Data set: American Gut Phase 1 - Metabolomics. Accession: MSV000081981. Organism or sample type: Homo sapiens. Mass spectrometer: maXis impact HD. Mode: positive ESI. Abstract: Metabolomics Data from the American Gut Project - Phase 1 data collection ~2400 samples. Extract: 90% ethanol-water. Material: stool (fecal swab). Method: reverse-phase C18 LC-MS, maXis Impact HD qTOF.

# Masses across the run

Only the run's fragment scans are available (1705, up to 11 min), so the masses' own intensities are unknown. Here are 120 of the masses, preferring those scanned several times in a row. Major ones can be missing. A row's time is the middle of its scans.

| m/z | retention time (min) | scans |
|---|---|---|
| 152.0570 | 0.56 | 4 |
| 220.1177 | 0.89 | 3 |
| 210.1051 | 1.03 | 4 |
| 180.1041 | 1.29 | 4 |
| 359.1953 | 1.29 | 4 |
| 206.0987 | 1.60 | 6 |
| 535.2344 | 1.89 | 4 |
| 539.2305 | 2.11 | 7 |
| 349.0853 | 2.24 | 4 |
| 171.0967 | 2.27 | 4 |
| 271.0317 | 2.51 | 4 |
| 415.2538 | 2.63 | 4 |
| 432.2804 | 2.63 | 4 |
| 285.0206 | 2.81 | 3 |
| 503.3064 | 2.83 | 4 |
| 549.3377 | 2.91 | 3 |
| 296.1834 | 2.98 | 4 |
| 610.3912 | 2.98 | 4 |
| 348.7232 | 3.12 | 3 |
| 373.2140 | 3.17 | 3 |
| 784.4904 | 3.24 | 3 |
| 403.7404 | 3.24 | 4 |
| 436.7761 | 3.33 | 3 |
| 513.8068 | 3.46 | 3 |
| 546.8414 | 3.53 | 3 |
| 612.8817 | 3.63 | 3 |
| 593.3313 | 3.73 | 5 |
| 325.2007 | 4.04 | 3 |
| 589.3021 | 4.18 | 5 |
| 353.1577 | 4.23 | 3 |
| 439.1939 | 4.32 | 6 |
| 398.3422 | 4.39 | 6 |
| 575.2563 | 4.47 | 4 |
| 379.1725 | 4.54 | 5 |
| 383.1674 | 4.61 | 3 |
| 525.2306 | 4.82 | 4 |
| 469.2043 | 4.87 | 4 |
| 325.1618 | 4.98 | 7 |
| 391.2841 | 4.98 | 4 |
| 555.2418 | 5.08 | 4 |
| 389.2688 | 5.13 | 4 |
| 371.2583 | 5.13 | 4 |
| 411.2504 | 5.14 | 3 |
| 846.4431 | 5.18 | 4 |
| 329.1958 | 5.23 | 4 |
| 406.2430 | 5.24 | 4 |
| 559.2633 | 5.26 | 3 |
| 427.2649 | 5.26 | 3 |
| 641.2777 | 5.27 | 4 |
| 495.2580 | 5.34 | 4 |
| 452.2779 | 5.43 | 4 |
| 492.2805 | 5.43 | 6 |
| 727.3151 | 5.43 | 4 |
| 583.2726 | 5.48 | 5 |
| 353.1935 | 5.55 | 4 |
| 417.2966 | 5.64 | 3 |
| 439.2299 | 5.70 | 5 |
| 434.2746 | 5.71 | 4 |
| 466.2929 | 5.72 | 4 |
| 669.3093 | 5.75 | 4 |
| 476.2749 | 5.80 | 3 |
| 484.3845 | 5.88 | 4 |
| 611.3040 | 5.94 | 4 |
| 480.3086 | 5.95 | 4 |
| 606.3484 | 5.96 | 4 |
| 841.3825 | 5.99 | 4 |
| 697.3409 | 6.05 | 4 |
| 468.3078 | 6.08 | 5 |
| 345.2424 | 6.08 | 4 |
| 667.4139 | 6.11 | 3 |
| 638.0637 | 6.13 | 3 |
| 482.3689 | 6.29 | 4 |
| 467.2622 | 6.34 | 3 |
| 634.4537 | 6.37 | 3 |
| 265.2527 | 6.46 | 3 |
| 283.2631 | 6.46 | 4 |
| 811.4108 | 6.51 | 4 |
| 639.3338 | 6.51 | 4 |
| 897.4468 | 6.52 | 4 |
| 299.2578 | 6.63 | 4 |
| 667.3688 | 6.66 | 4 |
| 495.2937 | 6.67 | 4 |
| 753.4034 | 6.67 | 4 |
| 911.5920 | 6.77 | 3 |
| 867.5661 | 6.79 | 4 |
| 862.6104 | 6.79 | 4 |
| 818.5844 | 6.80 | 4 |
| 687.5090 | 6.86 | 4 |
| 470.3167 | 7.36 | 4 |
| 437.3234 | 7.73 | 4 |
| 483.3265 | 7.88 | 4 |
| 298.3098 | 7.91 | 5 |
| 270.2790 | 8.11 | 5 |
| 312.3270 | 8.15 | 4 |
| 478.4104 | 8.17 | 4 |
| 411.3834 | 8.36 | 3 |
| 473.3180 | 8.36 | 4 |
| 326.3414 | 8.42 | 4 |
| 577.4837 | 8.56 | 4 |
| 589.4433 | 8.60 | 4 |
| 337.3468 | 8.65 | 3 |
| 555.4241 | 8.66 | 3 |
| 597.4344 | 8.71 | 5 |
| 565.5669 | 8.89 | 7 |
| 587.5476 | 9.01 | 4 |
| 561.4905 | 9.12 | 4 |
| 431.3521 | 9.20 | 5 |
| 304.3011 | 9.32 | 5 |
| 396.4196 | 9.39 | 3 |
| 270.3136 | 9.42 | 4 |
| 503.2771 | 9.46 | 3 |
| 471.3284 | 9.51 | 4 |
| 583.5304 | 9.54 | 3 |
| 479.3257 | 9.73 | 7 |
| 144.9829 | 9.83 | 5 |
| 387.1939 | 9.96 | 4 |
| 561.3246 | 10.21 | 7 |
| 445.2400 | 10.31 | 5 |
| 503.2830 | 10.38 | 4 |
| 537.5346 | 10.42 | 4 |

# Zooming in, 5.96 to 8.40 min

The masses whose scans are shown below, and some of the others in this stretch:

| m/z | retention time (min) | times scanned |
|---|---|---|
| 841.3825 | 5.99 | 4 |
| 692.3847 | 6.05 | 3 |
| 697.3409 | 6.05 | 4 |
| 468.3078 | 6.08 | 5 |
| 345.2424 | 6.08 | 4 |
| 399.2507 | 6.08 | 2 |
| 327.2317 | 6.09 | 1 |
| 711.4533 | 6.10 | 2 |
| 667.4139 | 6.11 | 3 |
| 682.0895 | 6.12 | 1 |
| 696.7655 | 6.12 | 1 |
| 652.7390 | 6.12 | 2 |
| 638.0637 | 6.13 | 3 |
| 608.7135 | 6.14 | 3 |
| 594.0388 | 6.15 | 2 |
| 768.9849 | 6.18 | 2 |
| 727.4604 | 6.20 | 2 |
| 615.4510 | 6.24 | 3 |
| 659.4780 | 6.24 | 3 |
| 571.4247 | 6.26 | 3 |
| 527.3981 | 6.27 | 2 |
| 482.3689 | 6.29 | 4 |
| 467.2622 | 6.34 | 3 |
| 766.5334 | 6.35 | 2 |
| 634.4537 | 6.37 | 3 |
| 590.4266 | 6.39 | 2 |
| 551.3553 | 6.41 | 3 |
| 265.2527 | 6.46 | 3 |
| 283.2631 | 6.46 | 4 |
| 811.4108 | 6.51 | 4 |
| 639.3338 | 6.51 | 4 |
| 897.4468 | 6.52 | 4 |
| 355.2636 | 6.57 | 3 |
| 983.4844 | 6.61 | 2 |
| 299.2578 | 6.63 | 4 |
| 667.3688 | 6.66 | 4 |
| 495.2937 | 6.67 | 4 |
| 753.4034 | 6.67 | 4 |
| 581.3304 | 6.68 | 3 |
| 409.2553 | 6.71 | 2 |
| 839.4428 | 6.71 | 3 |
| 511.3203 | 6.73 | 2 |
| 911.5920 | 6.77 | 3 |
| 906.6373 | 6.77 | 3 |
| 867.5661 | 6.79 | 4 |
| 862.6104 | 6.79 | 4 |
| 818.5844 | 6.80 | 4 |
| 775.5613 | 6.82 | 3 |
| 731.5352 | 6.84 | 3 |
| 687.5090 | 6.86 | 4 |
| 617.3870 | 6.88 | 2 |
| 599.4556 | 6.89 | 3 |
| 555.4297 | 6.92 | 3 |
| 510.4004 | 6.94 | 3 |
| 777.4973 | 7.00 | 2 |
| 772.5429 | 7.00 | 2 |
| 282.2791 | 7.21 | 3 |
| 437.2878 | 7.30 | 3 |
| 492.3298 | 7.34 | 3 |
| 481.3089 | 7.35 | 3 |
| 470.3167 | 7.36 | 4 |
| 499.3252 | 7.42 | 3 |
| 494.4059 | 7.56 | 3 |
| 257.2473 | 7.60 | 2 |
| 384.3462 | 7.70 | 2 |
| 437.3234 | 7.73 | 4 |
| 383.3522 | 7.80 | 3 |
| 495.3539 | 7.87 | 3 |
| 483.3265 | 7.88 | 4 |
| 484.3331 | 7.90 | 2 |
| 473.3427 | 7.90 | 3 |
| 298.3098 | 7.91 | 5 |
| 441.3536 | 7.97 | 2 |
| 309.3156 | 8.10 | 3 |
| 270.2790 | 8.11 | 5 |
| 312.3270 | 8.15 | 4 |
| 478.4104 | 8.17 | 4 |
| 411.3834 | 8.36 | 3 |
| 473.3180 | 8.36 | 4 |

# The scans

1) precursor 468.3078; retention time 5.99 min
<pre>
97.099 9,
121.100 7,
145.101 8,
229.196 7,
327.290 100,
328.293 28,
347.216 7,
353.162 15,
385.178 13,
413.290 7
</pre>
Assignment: [M+H]+ of LPE 17:0, C22H46NO7P (rule-based lipid annotation).
Peaks:
- 327.290: C20H39O3+ (C2H8NO4P lost)
- 229.196: C17H25+
- 145.101: C11H13+
- 121.100: C9H13+

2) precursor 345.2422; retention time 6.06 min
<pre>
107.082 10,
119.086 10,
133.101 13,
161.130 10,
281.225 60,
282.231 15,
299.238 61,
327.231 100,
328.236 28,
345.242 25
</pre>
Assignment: Composition C22H33O3+; not identified further. Estimated probability 1.00.
Peaks:
- 345.242: precursor
- 327.231: C22H31O2+ (H2O lost)
- 299.238: C21H31O+ (CH2O2 lost)
- 281.225: C21H29+ (CH2O2 + H2O lost)
- 119.086: C9H11+

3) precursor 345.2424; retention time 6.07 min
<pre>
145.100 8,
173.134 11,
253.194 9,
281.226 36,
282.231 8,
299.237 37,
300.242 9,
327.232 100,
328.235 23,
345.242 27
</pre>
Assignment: Composition C22H33O3+; not identified further. Estimated probability 1.00.
Peaks:
- 345.242: precursor
- 327.232: C22H31O2+ (H2O lost)
- 299.237: C21H31O+ (CH2O2 lost)
- 281.226: C21H29+ (CH2O2 + H2O lost)
- 253.194: C19H25+ (C3H8O3 lost)
- 145.100: C11H13+

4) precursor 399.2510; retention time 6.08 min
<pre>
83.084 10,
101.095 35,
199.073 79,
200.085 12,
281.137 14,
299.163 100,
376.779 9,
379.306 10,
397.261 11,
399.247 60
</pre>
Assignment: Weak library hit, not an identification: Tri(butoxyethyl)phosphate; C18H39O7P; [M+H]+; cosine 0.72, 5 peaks. No formula scored well.

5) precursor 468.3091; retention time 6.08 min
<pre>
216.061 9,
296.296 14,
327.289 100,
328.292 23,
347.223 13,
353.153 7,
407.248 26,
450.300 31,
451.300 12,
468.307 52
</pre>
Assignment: [M+H]+ of LPE 17:0, C22H46NO7P (rule-based lipid annotation).
Peaks:
- 468.307: precursor
- 327.289: C20H39O3+ (C2H8NO4P lost)
- 296.296: C19H38NO+ (C3H9O6P lost)

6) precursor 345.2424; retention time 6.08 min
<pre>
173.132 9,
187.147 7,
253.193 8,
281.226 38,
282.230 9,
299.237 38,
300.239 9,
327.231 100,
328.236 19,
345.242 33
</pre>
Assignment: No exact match. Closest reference: 9-hydroxy-7-(2-hydroxypropan-2-yl)-1,4a-dimethyl-2,3,4,9,10,10a-hexahydrophenanthrene-1-carboxylic acid, CC(C)(O)c1ccc2c(c1)C(O)CC1C(C)(C(=O)O)CCCC21C ([M+H-H2O]+ 315.1955), shifted by +30.0470 (+C2H6). Ion formula C22H33O3+. The formula is firmer than the structure.
Peaks:
- 345.242: precursor
- 327.231: C22H31O2+ (H2O lost)
- 299.237: C21H31O+ (CH2O2 lost)
- 281.226: C21H29+ (CH2O2 + H2O lost)
- 187.147: C14H19+ (C8H14O3 lost)

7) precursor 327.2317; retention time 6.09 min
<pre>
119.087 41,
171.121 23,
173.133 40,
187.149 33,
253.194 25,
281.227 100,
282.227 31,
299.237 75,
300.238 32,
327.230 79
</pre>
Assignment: Composition C22H31O2+; not identified further. Estimated probability 0.97.
Peaks:
- 327.230: precursor
- 299.237: C21H31O+ (CO lost)
- 281.227: C21H29+ (CH2O2 lost)
- 253.194: C19H25+ (C3H6O2 lost)
- 187.149: C14H19+ (C8H12O2 lost)
- 173.133: C13H17+ (C9H14O2 lost)

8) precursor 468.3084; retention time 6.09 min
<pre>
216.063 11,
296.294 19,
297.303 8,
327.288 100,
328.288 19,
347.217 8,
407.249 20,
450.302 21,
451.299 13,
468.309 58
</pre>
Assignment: Fragments are those of a lysophosphatidylethanolamine. Mass fits LPE 17:0, C22H46NO7P, as [M+H]+.
Peaks:
- 468.309: precursor
- 327.288: C20H39O3+ (C2H8NO4P lost)
- 296.294: C19H38NO+ (C3H9O6P lost)
- 216.063: C5H15NO6P+

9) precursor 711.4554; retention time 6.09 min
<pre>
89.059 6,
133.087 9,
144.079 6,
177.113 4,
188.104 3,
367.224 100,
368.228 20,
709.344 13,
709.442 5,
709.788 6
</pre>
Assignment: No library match. No formula scored well. Small ions: 89.059 C4H9O2+.

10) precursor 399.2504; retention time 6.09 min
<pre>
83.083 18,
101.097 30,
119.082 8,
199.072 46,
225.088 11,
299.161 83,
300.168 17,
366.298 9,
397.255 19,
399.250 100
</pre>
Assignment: [M+H]+ of C18H39O7P; best candidate, uncertain: Tri(butoxyethyl)phosphate, CCCCOCCOP(=O)(OCCOCCCC)OCCOCCCC. Estimated probability 0.57. Class: Organic phosphoric acids and derivatives.
Peaks:
- 399.250: precursor
- 299.161: C12H28O6P+ (C6H12O lost)
- 225.088: C8H18O5P+ (C10H22O2 lost)
- 199.072: C6H16O5P+
Ranked candidates for C18H39O7P [M+H]+:
- Tri(butoxyethyl)phosphate, CCCCOCCOP(=O)(OCCOCCCC)OCCOCCCC: 0.68
- tris[1-(2-methylpropoxy)ethyl] phosphate, CC(C)COC(C)OP(=O)(OC(C)OCC(C)C)OC(C)OCC(C)C: 0.08
- other: 0.24

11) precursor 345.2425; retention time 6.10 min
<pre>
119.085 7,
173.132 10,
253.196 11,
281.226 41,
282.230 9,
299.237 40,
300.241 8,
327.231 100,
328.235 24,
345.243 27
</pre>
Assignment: Composition C22H33O3+; not identified further. Estimated probability 1.00.
Peaks:
- 345.243: precursor
- 327.231: C22H31O2+ (H2O lost)
- 299.237: C21H31O+ (CH2O2 lost)
- 281.226: C21H29+ (CH2O2 + H2O lost)
- 253.196: C19H25+ (C3H8O3 lost)
- 173.132: C13H17+ (C9H16O3 lost)
- 119.085: C9H11+

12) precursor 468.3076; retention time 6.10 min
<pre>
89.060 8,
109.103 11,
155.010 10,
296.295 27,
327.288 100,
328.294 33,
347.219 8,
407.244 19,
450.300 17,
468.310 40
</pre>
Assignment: [M+H]+ of LPE 17:0, C22H46NO7P (rule-based lipid annotation).
Peaks:
- 468.310: precursor
- 327.288: C20H39O3+ (C2H8NO4P lost)
- 296.295: C19H38NO+ (C3H9O6P lost)
- 155.010: C3H8O5P+
- 89.060: C4H9O2+

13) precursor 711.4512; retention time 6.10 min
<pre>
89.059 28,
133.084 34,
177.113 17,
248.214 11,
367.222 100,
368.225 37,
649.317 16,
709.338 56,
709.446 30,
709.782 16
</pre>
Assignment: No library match. No formula scored well. Small ions: 89.059 C4H9O2+.

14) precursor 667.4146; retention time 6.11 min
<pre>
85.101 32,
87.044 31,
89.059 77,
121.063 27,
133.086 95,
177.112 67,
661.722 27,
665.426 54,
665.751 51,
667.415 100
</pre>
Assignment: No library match. No formula scored well. Small ions: 89.059 C4H9O2+, 87.044 C4H7O2+, 85.101 C6H13+.

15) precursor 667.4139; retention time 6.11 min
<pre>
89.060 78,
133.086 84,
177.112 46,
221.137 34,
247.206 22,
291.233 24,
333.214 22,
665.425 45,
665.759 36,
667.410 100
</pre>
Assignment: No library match. No formula scored well. Small ions: 89.060 C4H9O2+.

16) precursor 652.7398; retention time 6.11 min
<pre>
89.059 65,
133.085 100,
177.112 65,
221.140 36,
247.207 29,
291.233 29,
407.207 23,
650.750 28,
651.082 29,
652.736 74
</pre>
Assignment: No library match. No formula scored well. Small ions: 89.059 C4H9O2+.

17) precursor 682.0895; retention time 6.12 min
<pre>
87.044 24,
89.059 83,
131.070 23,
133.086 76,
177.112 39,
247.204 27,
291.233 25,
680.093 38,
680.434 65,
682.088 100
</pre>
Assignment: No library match. No formula scored well. Small ions: 89.059 C4H9O2+, 87.044 C4H7O2+.

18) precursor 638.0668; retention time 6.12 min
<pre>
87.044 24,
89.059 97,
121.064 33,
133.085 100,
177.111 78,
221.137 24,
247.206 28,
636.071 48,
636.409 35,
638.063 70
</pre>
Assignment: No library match. No formula scored well. Small ions: 89.059 C4H9O2+, 87.044 C4H7O2+.

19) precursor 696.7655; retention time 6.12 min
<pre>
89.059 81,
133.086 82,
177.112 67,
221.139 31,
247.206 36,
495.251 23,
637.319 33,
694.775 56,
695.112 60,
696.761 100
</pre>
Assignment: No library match. No formula scored well. Small ions: 89.059 C4H9O2+.

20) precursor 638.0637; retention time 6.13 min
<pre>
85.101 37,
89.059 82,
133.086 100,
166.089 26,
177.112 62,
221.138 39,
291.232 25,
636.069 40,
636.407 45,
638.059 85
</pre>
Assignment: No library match. No formula scored well. Small ions: 89.059 C4H9O2+, 85.101 C6H13+.

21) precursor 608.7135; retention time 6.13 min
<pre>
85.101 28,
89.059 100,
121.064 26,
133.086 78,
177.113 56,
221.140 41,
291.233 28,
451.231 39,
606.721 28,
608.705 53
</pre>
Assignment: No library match. No formula scored well. Small ions: 89.059 C4H9O2+, 85.101 C6H13+.

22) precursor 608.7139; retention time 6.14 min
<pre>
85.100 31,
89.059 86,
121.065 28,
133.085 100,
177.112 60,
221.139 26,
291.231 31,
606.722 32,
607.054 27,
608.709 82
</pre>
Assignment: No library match. No formula scored well. Small ions: 121.065 C8H9O+, 89.059 C4H9O2+, 85.100 C6H13+.

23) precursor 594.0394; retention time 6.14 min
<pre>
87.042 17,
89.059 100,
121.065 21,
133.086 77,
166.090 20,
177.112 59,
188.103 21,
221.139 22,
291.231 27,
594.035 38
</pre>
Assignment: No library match. No formula scored well. Small ions: 89.059 C4H9O2+.

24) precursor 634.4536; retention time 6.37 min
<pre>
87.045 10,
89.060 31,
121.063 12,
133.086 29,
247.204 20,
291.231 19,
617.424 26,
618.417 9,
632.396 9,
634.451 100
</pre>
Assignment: Composition C33H64NO10+; not identified further. Estimated probability 0.92.
Peaks:
- 634.451: precursor
- 618.417: C32H60NO10+ (CH4 lost)
- 617.424: C33H61O10+ (NH3 lost)
- 291.231: C19H31O2+
- 247.204: C17H27O+
- 89.060: C4H9O2+

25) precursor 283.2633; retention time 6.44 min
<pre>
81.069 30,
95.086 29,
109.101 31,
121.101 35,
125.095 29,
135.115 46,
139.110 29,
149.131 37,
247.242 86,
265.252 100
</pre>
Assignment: Composition C18H35O2+; not identified further. Estimated probability 1.00.
Peaks:
- 265.252: C18H33O+ (H2O lost)
- 247.242: C18H31+ (2 H2O lost)
- 149.131: C11H17+
- 139.110: C9H15O+ (C9H20O lost)
- 125.095: C8H13O+ (C10H22O lost)
- 121.101: C9H13+
- 109.101: C8H13+ (C10H22O2 lost)
- 95.086: C7H11+ (C11H24O2 lost)
- 81.069: C6H9+

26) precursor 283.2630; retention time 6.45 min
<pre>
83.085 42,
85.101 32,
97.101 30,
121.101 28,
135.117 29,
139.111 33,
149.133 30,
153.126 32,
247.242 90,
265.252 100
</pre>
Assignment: Composition C18H35O2+; not identified further. Estimated probability 1.00.
Peaks:
- 265.252: C18H33O+ (H2O lost)
- 247.242: C18H31+ (2 H2O lost)
- 153.126: C10H17O+ (C8H18O lost)
- 149.133: C11H17+
- 139.111: C9H15O+ (C9H20O lost)
- 135.117: C10H15+
- 121.101: C9H13+
- 97.101: C7H13+ (C11H22O2 lost)
- 85.101: C6H13+ (C12H22O2 lost)
- 83.085: C6H11+

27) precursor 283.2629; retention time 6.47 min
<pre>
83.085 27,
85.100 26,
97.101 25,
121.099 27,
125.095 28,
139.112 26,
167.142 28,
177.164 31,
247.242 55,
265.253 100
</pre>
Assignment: Composition C18H35O2+; not identified further. Estimated probability 1.00.
Peaks:
- 265.253: C18H33O+ (H2O lost)
- 247.242: C18H31+ (2 H2O lost)
- 167.142: C11H19O+ (C7H16O lost)
- 139.112: C9H15O+ (C9H20O lost)
- 125.095: C8H13O+ (C10H22O lost)
- 97.101: C7H13+ (C11H22O2 lost)
- 83.085: C6H11+

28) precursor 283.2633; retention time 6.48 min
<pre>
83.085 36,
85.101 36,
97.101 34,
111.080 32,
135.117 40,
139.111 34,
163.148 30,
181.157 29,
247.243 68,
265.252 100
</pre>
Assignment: Composition C18H35O2+; not identified further. Estimated probability 1.00.
Peaks:
- 265.252: C18H33O+ (H2O lost)
- 247.243: C18H31+ (2 H2O lost)
- 139.111: C9H15O+ (C9H20O lost)
- 135.117: C10H15+
- 111.080: C7H11O+ (C11H24O lost)
- 97.101: C7H13+ (C11H22O2 lost)
- 85.101: C6H13+ (C12H22O2 lost)
- 83.085: C6H11+

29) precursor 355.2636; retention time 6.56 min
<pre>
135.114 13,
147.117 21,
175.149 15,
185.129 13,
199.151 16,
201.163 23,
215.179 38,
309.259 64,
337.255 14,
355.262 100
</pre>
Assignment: Composition C24H35O2+; not identified further. Estimated probability 1.00. Class: Steroids and steroid derivatives.
Peaks:
- 355.262: precursor
- 309.259: C23H33+ (CH2O2 lost)
- 215.179: C16H23+ (C8H12O2 lost)
- 201.163: C15H21+ (C9H14O2 lost)
- 175.149: C13H19+ (C11H16O2 lost)
- 147.117: C11H15+

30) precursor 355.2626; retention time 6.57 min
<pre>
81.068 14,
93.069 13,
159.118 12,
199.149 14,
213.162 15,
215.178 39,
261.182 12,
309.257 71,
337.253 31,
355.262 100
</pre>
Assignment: Composition C24H35O2+; not identified further. Estimated probability 1.00.
Peaks:
- 355.262: precursor
- 337.253: C24H33O+ (H2O lost)
- 309.257: C23H33+ (CH2O2 lost)
- 215.178: C16H23+ (C8H12O2 lost)
- 213.162: C16H21+ (C8H14O2 lost)
- 93.069: C7H9+

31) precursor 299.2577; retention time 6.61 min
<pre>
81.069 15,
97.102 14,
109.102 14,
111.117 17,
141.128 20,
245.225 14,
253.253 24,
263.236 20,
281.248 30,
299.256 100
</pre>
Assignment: Composition C18H35O3+; not identified further. Estimated probability 1.00.
Peaks:
- 299.256: precursor
- 281.248: C18H33O2+ (H2O lost)
- 263.236: C18H31O+ (2 H2O lost)
- 253.253: C17H33O+ (CH2O2 lost)
- 245.225: C18H29+ (3 H2O lost)
- 141.128: C9H17O+ (C9H18O2 lost)
- 111.117: C8H15+ (C10H20O3 lost)
- 109.102: C8H13+ (C10H22O3 lost)
- 81.069: C6H9+

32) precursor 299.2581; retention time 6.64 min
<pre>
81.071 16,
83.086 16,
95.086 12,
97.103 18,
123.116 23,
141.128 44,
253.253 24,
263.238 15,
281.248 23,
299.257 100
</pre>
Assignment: Composition C18H35O3+; not identified further. Estimated probability 1.00.
Peaks:
- 299.257: precursor
- 281.248: C18H33O2+ (H2O lost)
- 263.238: C18H31O+ (2 H2O lost)
- 253.253: C17H33O+ (CH2O2 lost)
- 141.128: C9H17O+ (C9H18O2 lost)
- 123.116: C9H15+ (C9H20O3 lost)
- 95.086: C7H11+
- 83.086: C6H11+

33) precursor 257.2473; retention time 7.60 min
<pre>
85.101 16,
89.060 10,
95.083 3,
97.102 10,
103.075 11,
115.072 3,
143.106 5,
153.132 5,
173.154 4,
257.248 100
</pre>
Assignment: C16H33O2+; most likely C16H32O2 as [M+H]+. No structure assigned. Estimated probability 0.94. Class: Fatty Acyls.
Peaks:
- 257.248: precursor
- 173.154: C10H21O2+ (C6H12 lost)
- 143.106: C8H15O2+ (C8H18 lost)
- 103.075: C5H11O2+ (C11H22 lost)
- 97.102: C7H13+ (C9H20O2 lost)
- 85.101: C6H13+ (C10H20O2 lost)
Ranked candidates for C16H32O2 [M+H]+:
- Methyl pentadecanoate, CCCCCCCCCCCCCCC(=O)OC: 0.08
- Ethyl myristate, CCCCCCCCCCCCCC(=O)OCC: 0.06
- Palmitic acid, CCCCCCCCCCCCCCCC(=O)O: 0.05
- other: 0.81

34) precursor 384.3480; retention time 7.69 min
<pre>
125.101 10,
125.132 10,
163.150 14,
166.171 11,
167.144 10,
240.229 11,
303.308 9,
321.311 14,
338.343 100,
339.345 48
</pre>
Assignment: Composition C23H46NO3+; not identified further. Estimated probability 0.94.
Peaks:
- 338.343: C22H44NO+ (CH2O2 lost)
- 125.132: C9H17+

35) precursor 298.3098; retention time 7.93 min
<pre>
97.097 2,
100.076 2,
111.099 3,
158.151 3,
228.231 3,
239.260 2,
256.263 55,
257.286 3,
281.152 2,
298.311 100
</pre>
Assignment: C19H40NO+; most likely C19H39NO as [M+H]+. No structure assigned. Estimated probability 0.94.
Peaks:
- 298.311: precursor
- 256.263: C16H34NO+ (C3H6 lost)
- 228.231: C14H30NO+ (C5H10 lost)
Ranked candidates for C19H39NO [M+H]+:
- Hexadecanoic acid propylamide, CCCCCCCCCCCCCCCC(=O)NCCC: 0.14
- Palmitoylisopropylamide, CCCCCCCCCCCCCCCC(=O)NC(C)C: 0.04
- other: 0.82

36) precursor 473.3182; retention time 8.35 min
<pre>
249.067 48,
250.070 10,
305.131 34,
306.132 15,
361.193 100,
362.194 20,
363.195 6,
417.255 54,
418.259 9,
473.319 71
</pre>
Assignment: C29H46O3P+; most likely C29H45O3P as [M+H]+. No structure assigned. Estimated probability 0.93. Class: Benzene and substituted derivatives.
Peaks:
- 473.319: precursor
- 417.255: C25H38O3P+ (C4H8 lost)
- 361.193: C21H30O3P+ (C8H16 lost)
- 305.131: C17H22O3P+ (C12H24 lost)
- 249.067: C13H14O3P+
Ranked candidates for C29H45O3P [M+H]+:
- CC(C)(C)c1ccc(OP(C)(=O)Oc2ccc(C(C)(C)C)cc2C(C)(C)C)c(C(C)(C)C)c1: 0.25
- bis(2,4-ditert-butylphenyl) methyl phosphite, COP(Oc1ccc(C(C)(C)C)cc1C(C)(C)C)Oc1ccc(C(C)(C)C)cc1C(C)(C)C: 0.14
- Cc1cc(C(C)(C)C)c(OP(O)Oc2ccc(C(C)(C)C)cc2C(C)(C)C)c(C(C)(C)C)c1: 0.11
- other: 0.50

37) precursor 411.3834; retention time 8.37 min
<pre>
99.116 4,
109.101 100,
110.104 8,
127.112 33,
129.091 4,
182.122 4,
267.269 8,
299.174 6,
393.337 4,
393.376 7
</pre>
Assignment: Composition C26H51O3+; not identified further. Estimated probability 1.00. Class: Fatty Acyls.
Peaks:
- 267.269: C18H35O+ (C8H16O2 lost)
- 129.091: C7H13O2+
- 127.112: C8H15O+
- 109.101: C8H13+
- 99.116: C7H15+

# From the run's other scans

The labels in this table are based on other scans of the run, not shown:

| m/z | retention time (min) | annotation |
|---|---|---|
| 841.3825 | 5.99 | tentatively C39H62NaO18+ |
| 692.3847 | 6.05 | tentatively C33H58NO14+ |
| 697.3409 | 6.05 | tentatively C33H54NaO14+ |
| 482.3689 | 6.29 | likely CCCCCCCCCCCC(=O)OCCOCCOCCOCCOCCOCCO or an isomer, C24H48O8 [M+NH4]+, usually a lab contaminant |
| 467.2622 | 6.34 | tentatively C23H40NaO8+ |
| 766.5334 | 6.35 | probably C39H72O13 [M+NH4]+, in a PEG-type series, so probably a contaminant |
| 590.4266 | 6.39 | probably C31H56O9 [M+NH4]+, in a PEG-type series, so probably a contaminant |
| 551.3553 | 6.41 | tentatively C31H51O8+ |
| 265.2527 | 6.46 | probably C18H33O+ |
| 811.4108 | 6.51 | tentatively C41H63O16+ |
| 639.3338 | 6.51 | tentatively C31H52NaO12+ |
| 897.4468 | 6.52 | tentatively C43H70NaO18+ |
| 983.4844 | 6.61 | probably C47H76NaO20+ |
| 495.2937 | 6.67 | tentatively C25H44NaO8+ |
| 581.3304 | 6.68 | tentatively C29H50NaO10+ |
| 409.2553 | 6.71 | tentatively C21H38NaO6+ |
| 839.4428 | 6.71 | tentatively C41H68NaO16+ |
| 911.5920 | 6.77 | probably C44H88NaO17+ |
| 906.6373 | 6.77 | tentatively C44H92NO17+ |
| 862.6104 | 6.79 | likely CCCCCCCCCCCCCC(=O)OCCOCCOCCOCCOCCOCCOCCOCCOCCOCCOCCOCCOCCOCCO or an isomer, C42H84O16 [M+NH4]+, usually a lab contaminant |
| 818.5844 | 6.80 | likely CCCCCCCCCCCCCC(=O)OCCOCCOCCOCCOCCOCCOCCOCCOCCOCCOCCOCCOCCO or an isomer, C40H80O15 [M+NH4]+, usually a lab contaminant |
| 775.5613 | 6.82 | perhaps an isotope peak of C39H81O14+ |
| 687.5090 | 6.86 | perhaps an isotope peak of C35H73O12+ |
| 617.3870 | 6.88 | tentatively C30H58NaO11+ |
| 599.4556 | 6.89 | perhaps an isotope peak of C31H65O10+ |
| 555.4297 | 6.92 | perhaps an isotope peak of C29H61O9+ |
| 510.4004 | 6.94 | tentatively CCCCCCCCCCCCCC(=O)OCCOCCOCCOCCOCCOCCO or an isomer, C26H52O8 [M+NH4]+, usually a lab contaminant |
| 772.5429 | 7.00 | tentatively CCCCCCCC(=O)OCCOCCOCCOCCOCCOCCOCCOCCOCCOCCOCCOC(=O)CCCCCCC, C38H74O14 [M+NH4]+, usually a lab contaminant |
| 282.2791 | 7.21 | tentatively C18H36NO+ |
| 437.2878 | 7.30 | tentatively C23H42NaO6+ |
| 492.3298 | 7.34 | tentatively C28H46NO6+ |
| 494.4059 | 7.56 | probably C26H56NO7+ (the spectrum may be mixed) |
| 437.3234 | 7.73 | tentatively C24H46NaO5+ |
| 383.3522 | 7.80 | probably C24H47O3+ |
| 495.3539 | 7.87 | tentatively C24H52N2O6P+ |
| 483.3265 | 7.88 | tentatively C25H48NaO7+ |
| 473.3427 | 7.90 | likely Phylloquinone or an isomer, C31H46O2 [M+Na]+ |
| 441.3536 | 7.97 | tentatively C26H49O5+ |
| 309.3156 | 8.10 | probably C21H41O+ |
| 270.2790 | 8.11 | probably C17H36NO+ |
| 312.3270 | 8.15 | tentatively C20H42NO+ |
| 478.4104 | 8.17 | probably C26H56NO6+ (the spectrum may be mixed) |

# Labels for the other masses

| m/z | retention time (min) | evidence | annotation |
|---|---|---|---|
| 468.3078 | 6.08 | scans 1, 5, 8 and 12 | LPE 17:0, C22H46NO7P [M+H]+ |
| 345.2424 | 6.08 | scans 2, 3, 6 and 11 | C22H33O3+ |
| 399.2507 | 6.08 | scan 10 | tentatively Tri(butoxyethyl)phosphate, C18H39O7P [M+H]+, usually a lab contaminant |
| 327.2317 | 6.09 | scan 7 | C22H31O2+ |
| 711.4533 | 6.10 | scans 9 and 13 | unknown |
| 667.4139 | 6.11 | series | probably a PEG-type polymer or detergent, one of a series 44.026 Da apart in neutral mass |
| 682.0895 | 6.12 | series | probably a PEG-type polymer or detergent, one of a series 44.026 Da apart in neutral mass |
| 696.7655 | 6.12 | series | probably a PEG-type polymer or detergent, one of a series 44.026 Da apart in neutral mass |
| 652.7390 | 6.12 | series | probably a PEG-type polymer or detergent, one of a series 44.026 Da apart in neutral mass |
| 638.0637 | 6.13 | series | probably a PEG-type polymer or detergent, one of a series 44.026 Da apart in neutral mass |
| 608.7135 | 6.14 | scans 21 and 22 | unknown |
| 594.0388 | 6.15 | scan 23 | unknown |
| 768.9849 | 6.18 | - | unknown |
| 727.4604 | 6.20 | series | probably a PEG-type polymer or detergent, one of a series 44.026 Da apart in neutral mass |
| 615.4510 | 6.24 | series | probably a PEG-type polymer or detergent, one of a series 44.026 Da apart in neutral mass |
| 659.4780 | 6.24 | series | probably a PEG-type polymer or detergent, one of a series 44.026 Da apart in neutral mass |
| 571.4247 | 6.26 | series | probably a PEG-type polymer or detergent, one of a series 44.026 Da apart in neutral mass |
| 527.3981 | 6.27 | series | probably a PEG-type polymer or detergent, one of a series 44.026 Da apart in neutral mass |
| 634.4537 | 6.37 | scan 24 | C33H64NO10+, in a PEG-type series, so probably a contaminant |
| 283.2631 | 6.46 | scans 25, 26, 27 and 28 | C18H35O2+ |
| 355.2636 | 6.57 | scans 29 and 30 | C24H35O2+ |
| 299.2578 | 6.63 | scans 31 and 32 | C18H35O3+ |
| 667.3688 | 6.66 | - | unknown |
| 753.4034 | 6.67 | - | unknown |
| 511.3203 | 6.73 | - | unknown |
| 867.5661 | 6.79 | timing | probably [M+Na]+ of the molecule that gives 862.6104 (C42H84O16), usually a lab contaminant |
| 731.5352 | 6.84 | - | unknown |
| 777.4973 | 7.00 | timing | probably [M+Na]+ of the molecule that gives 772.5429 (C38H74O14), usually a lab contaminant |
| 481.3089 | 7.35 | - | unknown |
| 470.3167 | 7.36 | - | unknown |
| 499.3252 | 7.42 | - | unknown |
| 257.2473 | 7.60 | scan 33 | probably C16H32O2 [M+H]+ |
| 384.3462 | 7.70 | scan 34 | C23H46NO3+ |
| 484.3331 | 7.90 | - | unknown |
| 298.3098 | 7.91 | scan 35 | probably C19H39NO [M+H]+ |
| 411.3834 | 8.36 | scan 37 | C26H51O3+ |
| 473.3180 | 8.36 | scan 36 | probably C29H45O3P [M+H]+ |

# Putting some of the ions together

- At 6.79 min, 2 masses probably come from one molecule, likely CCCCCCCCCCCCCC(=O)OCCOCCOCCOCCOCCOCCOCCOCCOCCOCCOCCOCCOCCOCCO or an isomer (C42H84O16), usually a lab contaminant: 862.6104 [M+NH4]+ and 867.5661 [M+Na]+.
- At 7.00 min, 2 masses probably come from one molecule, tentatively CCCCCCCC(=O)OCCOCCOCCOCCOCCOCCOCCOCCOCCOCCOCCOC(=O)CCCCCCC (C38H74O14), usually a lab contaminant: 772.5429 [M+NH4]+ and 777.4973 [M+Na]+.